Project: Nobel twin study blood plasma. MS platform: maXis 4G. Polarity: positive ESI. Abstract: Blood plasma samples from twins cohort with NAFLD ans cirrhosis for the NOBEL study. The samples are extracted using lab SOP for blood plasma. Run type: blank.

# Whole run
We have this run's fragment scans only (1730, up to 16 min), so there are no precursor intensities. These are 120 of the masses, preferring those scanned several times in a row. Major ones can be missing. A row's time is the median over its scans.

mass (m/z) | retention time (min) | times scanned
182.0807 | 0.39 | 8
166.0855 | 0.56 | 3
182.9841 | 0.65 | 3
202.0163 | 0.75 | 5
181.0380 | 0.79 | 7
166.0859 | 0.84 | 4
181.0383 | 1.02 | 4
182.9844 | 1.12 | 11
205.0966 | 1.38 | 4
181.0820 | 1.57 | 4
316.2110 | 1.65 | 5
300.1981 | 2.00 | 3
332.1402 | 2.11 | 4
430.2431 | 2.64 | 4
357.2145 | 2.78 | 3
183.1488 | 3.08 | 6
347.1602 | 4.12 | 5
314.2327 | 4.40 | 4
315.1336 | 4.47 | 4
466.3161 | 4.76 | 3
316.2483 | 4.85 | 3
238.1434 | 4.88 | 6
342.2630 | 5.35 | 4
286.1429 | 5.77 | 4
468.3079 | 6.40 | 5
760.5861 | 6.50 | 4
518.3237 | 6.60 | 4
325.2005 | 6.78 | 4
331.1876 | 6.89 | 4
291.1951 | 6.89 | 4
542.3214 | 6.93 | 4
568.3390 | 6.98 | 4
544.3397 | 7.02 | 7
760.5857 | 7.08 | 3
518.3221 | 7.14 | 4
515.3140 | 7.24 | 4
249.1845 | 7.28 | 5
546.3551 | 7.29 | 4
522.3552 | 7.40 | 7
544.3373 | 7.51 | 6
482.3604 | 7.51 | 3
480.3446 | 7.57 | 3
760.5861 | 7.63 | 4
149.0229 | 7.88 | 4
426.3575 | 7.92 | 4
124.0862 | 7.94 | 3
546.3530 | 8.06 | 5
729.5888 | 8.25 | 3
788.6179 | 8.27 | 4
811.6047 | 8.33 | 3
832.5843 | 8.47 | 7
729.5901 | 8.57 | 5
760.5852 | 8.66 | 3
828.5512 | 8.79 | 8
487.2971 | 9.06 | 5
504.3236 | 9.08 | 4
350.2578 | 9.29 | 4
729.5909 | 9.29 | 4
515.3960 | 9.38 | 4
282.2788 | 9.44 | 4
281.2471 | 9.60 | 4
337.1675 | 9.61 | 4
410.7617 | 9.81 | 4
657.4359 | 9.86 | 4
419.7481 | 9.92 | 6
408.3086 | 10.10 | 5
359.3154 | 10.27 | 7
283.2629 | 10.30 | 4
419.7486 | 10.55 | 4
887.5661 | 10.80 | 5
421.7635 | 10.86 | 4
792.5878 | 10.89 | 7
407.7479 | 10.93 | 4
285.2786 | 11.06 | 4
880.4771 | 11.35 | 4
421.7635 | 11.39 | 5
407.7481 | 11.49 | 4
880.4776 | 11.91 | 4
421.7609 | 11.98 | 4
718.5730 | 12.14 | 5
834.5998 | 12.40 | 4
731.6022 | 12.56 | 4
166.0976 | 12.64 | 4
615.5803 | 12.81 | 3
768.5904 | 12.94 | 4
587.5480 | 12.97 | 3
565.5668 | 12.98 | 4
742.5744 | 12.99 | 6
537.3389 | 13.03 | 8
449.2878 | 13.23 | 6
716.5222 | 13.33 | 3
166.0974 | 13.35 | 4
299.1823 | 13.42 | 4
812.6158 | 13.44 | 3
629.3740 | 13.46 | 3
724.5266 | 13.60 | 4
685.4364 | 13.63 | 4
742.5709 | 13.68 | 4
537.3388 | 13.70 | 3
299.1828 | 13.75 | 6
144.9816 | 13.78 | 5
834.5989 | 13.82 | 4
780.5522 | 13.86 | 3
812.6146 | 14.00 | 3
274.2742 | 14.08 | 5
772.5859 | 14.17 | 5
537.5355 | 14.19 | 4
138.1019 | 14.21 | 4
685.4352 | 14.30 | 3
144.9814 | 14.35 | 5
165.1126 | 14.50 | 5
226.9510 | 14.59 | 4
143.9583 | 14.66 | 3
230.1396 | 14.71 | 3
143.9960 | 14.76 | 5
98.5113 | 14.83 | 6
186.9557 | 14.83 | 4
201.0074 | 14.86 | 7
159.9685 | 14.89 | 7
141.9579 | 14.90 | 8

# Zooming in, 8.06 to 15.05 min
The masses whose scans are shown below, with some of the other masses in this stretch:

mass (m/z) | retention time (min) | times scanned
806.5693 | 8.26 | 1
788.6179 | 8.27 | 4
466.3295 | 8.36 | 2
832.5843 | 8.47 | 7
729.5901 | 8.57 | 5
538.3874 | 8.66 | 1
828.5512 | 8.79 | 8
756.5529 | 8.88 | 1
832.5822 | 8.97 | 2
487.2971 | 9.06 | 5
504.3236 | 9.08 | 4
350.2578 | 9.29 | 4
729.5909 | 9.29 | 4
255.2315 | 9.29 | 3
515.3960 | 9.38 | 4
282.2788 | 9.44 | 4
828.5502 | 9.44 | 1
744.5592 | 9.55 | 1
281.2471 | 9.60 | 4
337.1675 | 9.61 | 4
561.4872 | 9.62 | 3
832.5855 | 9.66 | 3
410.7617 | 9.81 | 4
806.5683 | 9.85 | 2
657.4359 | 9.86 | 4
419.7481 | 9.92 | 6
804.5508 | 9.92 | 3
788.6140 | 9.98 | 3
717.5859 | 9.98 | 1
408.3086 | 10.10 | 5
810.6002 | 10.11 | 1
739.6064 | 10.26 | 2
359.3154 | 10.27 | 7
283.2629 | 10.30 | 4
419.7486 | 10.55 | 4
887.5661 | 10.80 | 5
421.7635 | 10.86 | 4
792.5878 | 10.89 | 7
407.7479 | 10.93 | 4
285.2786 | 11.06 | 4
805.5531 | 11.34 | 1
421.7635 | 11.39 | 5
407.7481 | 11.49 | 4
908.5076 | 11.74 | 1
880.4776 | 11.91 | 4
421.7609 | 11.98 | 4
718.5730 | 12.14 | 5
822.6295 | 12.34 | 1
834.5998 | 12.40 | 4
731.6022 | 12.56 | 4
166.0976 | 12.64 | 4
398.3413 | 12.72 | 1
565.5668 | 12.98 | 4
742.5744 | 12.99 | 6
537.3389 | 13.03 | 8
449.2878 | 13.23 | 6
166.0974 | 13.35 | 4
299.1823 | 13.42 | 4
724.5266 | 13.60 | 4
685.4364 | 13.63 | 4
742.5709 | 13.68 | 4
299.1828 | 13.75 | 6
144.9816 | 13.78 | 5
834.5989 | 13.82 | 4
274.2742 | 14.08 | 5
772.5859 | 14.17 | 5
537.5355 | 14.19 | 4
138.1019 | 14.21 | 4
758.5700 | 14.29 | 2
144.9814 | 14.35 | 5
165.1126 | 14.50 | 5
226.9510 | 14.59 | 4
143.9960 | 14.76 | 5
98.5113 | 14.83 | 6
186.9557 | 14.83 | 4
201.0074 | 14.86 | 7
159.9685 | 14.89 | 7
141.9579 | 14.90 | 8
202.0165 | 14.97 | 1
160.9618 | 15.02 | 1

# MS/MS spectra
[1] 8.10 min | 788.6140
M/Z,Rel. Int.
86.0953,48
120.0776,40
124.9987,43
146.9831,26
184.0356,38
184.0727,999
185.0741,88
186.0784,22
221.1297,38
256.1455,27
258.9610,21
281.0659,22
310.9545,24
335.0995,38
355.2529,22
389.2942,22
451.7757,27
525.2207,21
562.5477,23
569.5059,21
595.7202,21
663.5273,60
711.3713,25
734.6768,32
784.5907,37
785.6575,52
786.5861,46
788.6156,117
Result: C44H87NO8P+; most likely C44H86NO8P as [M+H]+. No structure assigned. Likely class: Glycerophospholipids.
Fragment ions:
m/z 86.0953 C5H12N+
m/z 124.9987 C2H6O4P+
m/z 184.0727 C5H15NO4P+
m/z 663.5273 C37H76O7P+ (C7H11NO lost)
m/z 788.6156 precursor

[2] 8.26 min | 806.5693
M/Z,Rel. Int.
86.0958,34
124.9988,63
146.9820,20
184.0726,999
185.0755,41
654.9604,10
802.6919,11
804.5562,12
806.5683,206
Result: Lipid PC 38:6 (C46H80NO8P, [M+H]+); chains and positions are not fixed.
Fragment ions:
m/z 124.9988 C2H6O4P+
m/z 184.0726 C5H15NO4P+
m/z 806.5683 precursor

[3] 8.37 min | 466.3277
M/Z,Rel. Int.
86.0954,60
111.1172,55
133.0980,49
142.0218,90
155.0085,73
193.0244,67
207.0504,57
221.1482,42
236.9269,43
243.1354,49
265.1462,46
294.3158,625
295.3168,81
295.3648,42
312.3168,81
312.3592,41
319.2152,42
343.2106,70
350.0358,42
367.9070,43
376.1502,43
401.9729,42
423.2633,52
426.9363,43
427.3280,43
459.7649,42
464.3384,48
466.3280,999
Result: Composition C23H49NO6P+; not identified further. Likely class: Glycerophospholipids.
Fragment ions:
m/z 86.0954 C5H12N+
m/z 111.1172 C8H15+
m/z 193.0244 C6H10O5P+
m/z 294.3158 C20H40N+ (C3H9O6P lost)
m/z 312.3592 C21H46N+ (C2H3O6P lost)
m/z 466.3280 precursor

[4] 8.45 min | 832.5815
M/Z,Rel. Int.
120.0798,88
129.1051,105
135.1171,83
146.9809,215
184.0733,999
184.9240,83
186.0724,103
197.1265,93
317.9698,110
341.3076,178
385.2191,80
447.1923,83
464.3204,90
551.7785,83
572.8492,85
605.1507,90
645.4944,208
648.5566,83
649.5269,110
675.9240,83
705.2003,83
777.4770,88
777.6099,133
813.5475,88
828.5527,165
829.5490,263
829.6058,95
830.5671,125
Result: Composition C46H84NNaO8P+; not identified further. Likely class: Glycerophospholipids. This ion alone may not settle the call.
Fragment ions:
m/z 120.0798 C8H10N+
m/z 135.1171 C10H15+
m/z 146.9809 C2H5NaO4P+
m/z 186.0724 C6H13NNaO4+
m/z 341.3076 C24H39N+•

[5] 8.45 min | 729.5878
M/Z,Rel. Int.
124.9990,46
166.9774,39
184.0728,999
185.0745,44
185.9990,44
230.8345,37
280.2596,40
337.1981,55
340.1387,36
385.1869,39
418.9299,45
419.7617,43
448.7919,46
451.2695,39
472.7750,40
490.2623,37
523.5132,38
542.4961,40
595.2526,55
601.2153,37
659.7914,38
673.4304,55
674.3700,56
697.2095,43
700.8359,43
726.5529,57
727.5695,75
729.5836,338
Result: SM 36:2;O2, C41H81N2O6P, [M+H]+; sphingomyelin by its class-specific fragments.
Fragment ions:
m/z 124.9990 C2H6O4P+
m/z 184.0728 C5H15NO4P+
m/z 729.5836 precursor

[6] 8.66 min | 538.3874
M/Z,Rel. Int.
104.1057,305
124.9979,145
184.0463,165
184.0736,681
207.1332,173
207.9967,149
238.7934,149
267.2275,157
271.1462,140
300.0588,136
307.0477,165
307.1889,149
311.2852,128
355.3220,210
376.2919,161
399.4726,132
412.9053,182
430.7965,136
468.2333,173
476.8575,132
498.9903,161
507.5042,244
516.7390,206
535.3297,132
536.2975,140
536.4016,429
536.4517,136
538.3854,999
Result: LPC 19:0, C27H56NO7P, [M+H]+; lysophosphatidylcholine by its class-specific fragments.
Fragment ions:
m/z 104.1057 C5H14NO+
m/z 355.3220 C25H41N+•
m/z 538.3854 precursor

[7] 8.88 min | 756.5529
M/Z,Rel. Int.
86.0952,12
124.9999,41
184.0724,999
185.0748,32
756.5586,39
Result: C42H79NO8P+; most likely C42H78NO8P as [M+H]+. No structure assigned. Likely class: Glycerophospholipids.
Fragment ions:
m/z 124.9999 C2H6O4P+
m/z 184.0724 C5H15NO4P+
m/z 756.5586 precursor

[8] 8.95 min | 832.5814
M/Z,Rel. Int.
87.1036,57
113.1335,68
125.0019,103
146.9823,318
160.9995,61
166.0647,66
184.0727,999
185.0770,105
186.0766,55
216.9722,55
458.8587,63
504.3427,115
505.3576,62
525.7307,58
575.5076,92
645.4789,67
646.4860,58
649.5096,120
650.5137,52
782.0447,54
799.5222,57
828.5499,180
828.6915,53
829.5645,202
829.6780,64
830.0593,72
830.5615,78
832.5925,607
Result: Composition C46H84NNaO8P+; not identified further. Likely class: Glycerophospholipids. This ion alone may not settle the call.
Fragment ions:
m/z 166.0647 C12H8N+

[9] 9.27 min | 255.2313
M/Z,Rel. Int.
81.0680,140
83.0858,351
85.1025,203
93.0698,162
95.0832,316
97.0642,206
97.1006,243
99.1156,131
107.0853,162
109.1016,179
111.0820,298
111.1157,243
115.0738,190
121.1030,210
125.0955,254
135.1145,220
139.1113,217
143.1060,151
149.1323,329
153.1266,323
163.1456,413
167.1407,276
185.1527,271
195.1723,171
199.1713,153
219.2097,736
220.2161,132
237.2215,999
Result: Composition C16H31O2+; not identified further.
Fragment ions:
m/z 83.0858 C6H11+ (C10H20O2 lost)
m/z 93.0698 C7H9+
m/z 97.0642 C6H9O+ (C10H22O lost)
m/z 97.1006 C7H13+ (C9H18O2 lost)
m/z 99.1156 C7H15+ (C9H16O2 lost)
m/z 107.0853 C8H11+
m/z 109.1016 C8H13+ (C8H18O2 lost)
m/z 111.1157 C8H15+ (C8H16O2 lost)
m/z 115.0738 C6H11O2+ (C10H20 lost)
m/z 125.0955 C8H13O+ (C8H18O lost)
m/z 139.1113 C9H15O+ (C7H16O lost)
m/z 143.1060 C8H15O2+ (C8H16 lost)
m/z 153.1266 C10H17O+ (C6H14O lost)
m/z 185.1527 C11H21O2+ (C5H10 lost)
m/z 195.1723 C13H23O+ (C3H8O lost)
m/z 219.2097 C16H27+ (2 H2O lost)
m/z 237.2215 C16H29O+ (H2O lost)

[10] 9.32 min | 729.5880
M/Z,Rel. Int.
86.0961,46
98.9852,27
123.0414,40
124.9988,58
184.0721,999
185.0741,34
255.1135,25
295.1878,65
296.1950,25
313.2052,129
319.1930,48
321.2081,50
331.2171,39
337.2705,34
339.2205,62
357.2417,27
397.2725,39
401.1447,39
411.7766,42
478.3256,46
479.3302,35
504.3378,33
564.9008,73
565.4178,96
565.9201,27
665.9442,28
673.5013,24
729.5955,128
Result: Lipid: SM 36:2;O2 (C41H81N2O6P, [M+H]+).
Fragment ions:
m/z 86.0961 C5H12N+
m/z 124.9988 C2H6O4P+
m/z 184.0721 C5H15NO4P+
m/z 478.3256 C24H49NO6P+
m/z 729.5955 precursor

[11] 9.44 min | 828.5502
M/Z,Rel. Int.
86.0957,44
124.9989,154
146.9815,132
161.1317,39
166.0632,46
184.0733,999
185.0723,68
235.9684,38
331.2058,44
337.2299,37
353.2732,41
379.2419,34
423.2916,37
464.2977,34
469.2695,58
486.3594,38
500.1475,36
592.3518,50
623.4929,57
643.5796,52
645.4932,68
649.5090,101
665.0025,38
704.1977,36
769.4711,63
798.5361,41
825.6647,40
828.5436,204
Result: Composition C46H80NNaO8P+; not identified further. Likely class: Glycerophospholipids. This ion alone may not settle the call.
Fragment ions:
m/z 86.0957 C5H12N+
m/z 146.9815 C2H5NaO4P+
m/z 769.4711 C43H71NaO8P+ (C3H9N lost)
m/z 798.5361 C45H78NNaO7P+ (CH2O lost)
m/z 828.5436 precursor

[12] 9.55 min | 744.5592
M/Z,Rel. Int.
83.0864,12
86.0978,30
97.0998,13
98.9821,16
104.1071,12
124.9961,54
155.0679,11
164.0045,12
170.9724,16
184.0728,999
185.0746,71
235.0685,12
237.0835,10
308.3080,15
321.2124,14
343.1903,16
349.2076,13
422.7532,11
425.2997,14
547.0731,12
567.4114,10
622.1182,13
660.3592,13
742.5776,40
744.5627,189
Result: C41H79NO8P+; most likely C41H78NO8P as [M+H]+. No structure assigned. Likely class: Glycerophospholipids.
Fragment ions:
m/z 184.0728 C5H15NO4P+

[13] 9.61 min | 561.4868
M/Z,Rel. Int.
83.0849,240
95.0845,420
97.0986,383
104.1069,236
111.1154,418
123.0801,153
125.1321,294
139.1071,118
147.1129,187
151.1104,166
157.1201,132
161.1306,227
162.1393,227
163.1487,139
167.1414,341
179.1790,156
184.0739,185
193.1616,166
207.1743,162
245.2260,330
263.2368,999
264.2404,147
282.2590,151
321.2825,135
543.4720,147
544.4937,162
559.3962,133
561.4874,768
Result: Composition C36H65O4+; not identified further. Likely class: Fatty Acyls.
Fragment ions:
m/z 83.0849 C6H11+
m/z 95.0845 C7H11+
m/z 111.1154 C8H15+
m/z 123.0801 C8H11O+
m/z 125.1321 C9H17+
m/z 151.1104 C10H15O+
m/z 162.1393 C12H18+•
m/z 167.1414 C11H19O+
m/z 179.1790 C13H23+
m/z 207.1743 C14H23O+
m/z 245.2260 C18H29+
m/z 263.2368 C18H31O+
m/z 543.4720 C36H63O3+ (H2O lost)
m/z 561.4874 precursor

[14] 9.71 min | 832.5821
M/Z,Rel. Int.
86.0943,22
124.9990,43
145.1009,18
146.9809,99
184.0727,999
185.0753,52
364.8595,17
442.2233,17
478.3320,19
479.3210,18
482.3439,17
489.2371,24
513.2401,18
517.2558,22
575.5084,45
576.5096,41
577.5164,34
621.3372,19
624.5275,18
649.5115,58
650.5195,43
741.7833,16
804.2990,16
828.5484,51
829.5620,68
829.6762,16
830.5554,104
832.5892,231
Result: C48H83NO8P+; most likely C48H82NO8P as [M+H]+. No structure assigned. Likely class: Glycerophospholipids.
Fragment ions:
m/z 124.9990 C2H6O4P+
m/z 184.0727 C5H15NO4P+
m/z 832.5892 precursor

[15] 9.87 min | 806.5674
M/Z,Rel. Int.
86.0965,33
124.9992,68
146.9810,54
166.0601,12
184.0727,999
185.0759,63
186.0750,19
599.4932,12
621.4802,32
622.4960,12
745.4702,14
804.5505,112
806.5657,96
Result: C46H81NO8P+; most likely C46H80NO8P as [M+H]+. No structure assigned. Likely class: Glycerophospholipids.
Fragment ions:
m/z 124.9992 C2H6O4P+
m/z 184.0727 C5H15NO4P+
m/z 806.5657 precursor

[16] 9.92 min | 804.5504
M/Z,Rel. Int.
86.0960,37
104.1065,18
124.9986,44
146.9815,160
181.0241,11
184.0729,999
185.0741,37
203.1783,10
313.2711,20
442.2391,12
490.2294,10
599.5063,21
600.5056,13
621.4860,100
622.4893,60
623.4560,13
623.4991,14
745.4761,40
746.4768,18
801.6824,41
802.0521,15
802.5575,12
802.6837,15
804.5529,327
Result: Lipid PC 38:7 (C46H78NO8P, [M+H]+); chains and positions are not fixed.
Fragment ions:
m/z 124.9986 C2H6O4P+
m/z 184.0729 C5H15NO4P+
m/z 804.5529 precursor

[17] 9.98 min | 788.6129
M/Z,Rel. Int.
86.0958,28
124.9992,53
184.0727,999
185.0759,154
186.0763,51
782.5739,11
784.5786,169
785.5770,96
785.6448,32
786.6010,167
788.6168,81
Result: phosphatidylcholine; PC 36:1; C44H86NO8P; [M+H]+.
Fragment ions:
m/z 124.9992 C2H6O4P+
m/z 184.0727 C5H15NO4P+
m/z 788.6168 precursor

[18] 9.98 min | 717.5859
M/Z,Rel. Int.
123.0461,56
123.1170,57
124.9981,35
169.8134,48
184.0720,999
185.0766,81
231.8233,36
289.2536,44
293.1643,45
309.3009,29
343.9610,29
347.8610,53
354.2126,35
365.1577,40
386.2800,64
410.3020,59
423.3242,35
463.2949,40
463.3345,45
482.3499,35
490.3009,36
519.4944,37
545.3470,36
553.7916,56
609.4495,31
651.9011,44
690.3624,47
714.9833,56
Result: sphingomyelin; SM 35:1;O2; C40H81N2O6P; [M+H]+.
Fragment ions:
m/z 123.1170 C9H15+
m/z 184.0720 C5H15NO4P+
m/z 410.3020 C20H45NO5P+

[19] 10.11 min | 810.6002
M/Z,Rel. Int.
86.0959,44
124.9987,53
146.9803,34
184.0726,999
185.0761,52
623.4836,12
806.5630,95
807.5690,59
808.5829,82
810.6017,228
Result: C46H85NO8P+; most likely C46H84NO8P as [M+H]+. No structure assigned. Likely class: Glycerophospholipids.
Fragment ions:
m/z 86.0959 C5H12N+
m/z 124.9987 C2H6O4P+
m/z 184.0726 C5H15NO4P+
m/z 810.6017 precursor

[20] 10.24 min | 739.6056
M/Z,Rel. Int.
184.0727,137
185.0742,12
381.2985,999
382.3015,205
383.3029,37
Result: Composition C42H84NaO8+; not identified further.
Fragment ions:
m/z 381.2985 C23H41O4+

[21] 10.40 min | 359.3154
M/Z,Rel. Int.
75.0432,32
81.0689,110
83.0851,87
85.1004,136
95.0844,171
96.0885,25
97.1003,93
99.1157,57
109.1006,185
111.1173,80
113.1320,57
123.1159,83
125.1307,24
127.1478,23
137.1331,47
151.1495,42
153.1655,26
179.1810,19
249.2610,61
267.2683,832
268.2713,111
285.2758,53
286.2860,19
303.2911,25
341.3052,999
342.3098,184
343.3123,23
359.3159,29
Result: Tentative: MG 18:0 (C21H42O4, [M+H]+). Class: monoacylglycerol.
Fragment ions:
m/z 75.0432 C3H7O2+
m/z 81.0689 C6H9+
m/z 83.0851 C6H11+
m/z 85.1004 C6H13+
m/z 95.0844 C7H11+
m/z 97.1003 C7H13+
m/z 99.1157 C7H15+
m/z 109.1006 C8H13+
m/z 111.1173 C8H15+
m/z 123.1159 C9H15+
m/z 267.2683 C18H35O+ (C3H8O3 lost)
m/z 285.2758 C18H37O2+ (C3H6O2 lost)
m/z 341.3052 C21H41O3+ (H2O lost)
m/z 359.3159 precursor

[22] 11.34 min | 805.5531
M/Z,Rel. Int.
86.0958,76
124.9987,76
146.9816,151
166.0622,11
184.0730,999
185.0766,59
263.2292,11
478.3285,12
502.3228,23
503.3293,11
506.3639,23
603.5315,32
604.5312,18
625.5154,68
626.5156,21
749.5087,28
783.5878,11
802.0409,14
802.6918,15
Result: Likely the lipid PC 38:7 (C46H78NO8P, [M+H]+). What was isolated is the M+1 isotope of that ion.

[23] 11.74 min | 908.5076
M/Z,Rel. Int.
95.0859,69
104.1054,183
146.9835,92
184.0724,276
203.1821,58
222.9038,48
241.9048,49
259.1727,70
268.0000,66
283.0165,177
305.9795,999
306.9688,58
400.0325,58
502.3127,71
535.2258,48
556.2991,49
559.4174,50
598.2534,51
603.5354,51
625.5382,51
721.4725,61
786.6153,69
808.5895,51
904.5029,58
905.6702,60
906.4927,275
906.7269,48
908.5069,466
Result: Fragments with one fitting formula: 104.1054 C5H14NO+, 95.0859 C7H11+. Commonly read as 104.1054 (choline), though other structures fit.

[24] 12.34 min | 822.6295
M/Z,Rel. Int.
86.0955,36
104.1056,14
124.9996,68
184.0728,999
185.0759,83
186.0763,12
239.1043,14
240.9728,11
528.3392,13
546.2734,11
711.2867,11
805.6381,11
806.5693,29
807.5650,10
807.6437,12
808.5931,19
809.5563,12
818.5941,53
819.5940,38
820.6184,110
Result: C48H89NO7P+; most likely C48H88NO7P as [M+H]+. No structure assigned. Likely class: Glycerophospholipids.
Fragment ions:
m/z 124.9996 C2H6O4P+
m/z 184.0728 C5H15NO4P+

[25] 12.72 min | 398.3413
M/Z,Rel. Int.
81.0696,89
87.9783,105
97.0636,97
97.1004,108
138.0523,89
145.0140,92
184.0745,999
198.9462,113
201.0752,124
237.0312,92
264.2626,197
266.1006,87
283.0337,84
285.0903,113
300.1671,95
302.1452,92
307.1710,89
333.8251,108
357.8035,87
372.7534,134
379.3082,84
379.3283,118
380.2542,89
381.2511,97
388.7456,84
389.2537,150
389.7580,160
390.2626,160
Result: Ranked ion formulas (unconfirmed): C27H44NO+, score 0.09. Fragments with one fitting formula: 97.1004 C7H13+, 81.0696 C6H9+.

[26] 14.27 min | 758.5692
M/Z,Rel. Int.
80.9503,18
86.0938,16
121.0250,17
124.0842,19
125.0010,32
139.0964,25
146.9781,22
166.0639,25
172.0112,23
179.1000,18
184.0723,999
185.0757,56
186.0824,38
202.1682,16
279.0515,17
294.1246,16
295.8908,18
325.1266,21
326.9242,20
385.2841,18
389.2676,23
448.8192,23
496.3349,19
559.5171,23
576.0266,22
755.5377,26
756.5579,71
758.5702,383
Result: A weak lead: PC 34:2, C42H80NO8P, [M+H]+.
Fragment ions:
m/z 184.0723 C5H15NO4P+
m/z 758.5702 precursor

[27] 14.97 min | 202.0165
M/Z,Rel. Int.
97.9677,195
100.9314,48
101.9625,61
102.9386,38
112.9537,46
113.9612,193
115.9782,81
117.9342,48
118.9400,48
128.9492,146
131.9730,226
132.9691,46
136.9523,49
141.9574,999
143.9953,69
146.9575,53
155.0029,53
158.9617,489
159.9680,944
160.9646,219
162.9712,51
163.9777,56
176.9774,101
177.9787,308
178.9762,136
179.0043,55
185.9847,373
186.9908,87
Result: Reads as inorganic or metal-containing ion. A better scan would help confirm this.

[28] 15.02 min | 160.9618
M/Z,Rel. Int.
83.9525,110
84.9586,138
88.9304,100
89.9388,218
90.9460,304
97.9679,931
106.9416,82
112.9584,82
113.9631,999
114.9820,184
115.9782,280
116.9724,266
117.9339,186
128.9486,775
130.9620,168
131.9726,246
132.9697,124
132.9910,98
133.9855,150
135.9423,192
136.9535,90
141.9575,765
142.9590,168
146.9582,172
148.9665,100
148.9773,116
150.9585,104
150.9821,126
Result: Reads as inorganic or metal-containing ion.

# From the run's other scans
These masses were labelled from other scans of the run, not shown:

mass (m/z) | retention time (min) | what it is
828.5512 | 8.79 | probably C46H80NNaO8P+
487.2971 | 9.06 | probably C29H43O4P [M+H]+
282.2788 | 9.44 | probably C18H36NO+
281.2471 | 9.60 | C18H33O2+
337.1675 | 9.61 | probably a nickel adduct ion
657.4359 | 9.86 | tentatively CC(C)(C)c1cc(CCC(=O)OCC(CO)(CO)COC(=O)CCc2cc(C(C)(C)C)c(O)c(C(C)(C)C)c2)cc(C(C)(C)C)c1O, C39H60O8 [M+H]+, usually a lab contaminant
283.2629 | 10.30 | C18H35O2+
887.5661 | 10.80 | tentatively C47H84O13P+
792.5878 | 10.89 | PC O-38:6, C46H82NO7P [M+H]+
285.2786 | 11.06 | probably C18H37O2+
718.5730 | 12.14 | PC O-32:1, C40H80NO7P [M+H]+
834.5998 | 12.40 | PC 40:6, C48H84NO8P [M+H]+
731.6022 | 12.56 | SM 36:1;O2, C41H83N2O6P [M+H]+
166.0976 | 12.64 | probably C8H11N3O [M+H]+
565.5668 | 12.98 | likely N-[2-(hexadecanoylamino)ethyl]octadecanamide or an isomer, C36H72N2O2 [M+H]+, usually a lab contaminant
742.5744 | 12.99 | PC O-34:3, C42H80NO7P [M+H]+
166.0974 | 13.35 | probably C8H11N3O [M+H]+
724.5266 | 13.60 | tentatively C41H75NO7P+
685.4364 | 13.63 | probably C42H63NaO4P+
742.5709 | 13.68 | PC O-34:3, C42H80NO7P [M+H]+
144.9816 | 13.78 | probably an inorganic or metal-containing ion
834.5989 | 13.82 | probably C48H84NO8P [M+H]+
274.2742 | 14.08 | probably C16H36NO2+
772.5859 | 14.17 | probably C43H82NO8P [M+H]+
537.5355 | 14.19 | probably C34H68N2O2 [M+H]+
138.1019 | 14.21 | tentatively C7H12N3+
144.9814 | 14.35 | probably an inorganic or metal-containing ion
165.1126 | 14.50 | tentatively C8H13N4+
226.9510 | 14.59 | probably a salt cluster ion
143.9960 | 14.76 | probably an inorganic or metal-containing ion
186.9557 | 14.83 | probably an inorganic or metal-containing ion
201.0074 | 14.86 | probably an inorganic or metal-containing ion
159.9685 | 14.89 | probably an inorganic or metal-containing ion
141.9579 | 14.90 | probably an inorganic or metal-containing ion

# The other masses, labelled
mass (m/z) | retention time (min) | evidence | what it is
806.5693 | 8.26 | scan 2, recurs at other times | PC 38:6, C46H80NO8P [M+H]+ (perhaps background, or a peak's tail)
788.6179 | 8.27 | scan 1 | probably C44H86NO8P [M+H]+
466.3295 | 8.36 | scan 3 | C23H49NO6P+
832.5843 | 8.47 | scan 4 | probably C46H84NNaO8P+
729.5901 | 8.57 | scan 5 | SM 36:2;O2, C41H81N2O6P [M+H]+
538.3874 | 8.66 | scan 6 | LPC 19:0, C27H56NO7P [M+H]+
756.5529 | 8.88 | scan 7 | probably C42H78NO8P [M+H]+
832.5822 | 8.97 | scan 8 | probably C46H84NNaO8P+
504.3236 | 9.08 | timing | probably [M+NH4]+ of the molecule that gives 487.2971 (C29H43O4P)
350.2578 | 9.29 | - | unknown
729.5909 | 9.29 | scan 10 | SM 36:2;O2, C41H81N2O6P [M+H]+
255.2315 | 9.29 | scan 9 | C16H31O2+
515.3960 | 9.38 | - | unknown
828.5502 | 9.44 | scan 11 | probably C46H80NNaO8P+
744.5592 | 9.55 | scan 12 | probably C41H78NO8P [M+H]+
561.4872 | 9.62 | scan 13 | C36H65O4+
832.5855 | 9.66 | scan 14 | probably C48H82NO8P [M+H]+
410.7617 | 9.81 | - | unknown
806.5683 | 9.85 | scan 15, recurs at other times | probably C46H80NO8P [M+H]+ (perhaps background, or a peak's tail)
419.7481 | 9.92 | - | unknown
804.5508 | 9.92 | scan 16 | PC 38:7, C46H78NO8P [M+H]+
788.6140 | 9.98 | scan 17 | PC 36:1, C44H86NO8P [M+H]+
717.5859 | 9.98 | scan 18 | SM 35:1;O2, C40H81N2O6P [M+H]+
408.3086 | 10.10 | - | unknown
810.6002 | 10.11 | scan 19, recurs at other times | probably C46H84NO8P [M+H]+ (perhaps background, or a peak's tail)
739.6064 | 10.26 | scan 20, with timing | probably [2M+Na]+ of the molecule that gives 359.3154 (tentatively MG 18:0 or an isomer)
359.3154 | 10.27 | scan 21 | tentatively MG 18:0 or an isomer, C21H42O4 [M+H]+
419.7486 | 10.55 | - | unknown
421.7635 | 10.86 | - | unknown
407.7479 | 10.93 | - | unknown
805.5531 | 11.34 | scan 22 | perhaps an isotope peak of C46H79NO8P+
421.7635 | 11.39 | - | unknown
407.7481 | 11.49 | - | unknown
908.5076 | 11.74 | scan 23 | unknown
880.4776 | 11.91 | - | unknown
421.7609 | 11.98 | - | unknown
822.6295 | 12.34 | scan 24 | probably C48H88NO7P [M+H]+
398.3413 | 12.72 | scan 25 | unknown
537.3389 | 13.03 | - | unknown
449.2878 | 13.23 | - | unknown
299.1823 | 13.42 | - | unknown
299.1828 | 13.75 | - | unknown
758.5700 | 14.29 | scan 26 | tentatively PC 34:2, C42H80NO8P [M+H]+
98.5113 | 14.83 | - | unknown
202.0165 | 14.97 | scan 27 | probably an inorganic or metal-containing ion
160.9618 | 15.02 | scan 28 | probably an inorganic or metal-containing ion

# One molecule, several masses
- At 9.06 min, 2 masses probably come from one molecule, C29H43O4P: 487.2971 [M+H]+ and 504.3236 [M+NH4]+.
- At 10.27 min, 2 masses probably come from one molecule, tentatively MG 18:0 or an isomer (C21H42O4): 359.3154 [M+H]+ and 739.6064 [2M+Na]+.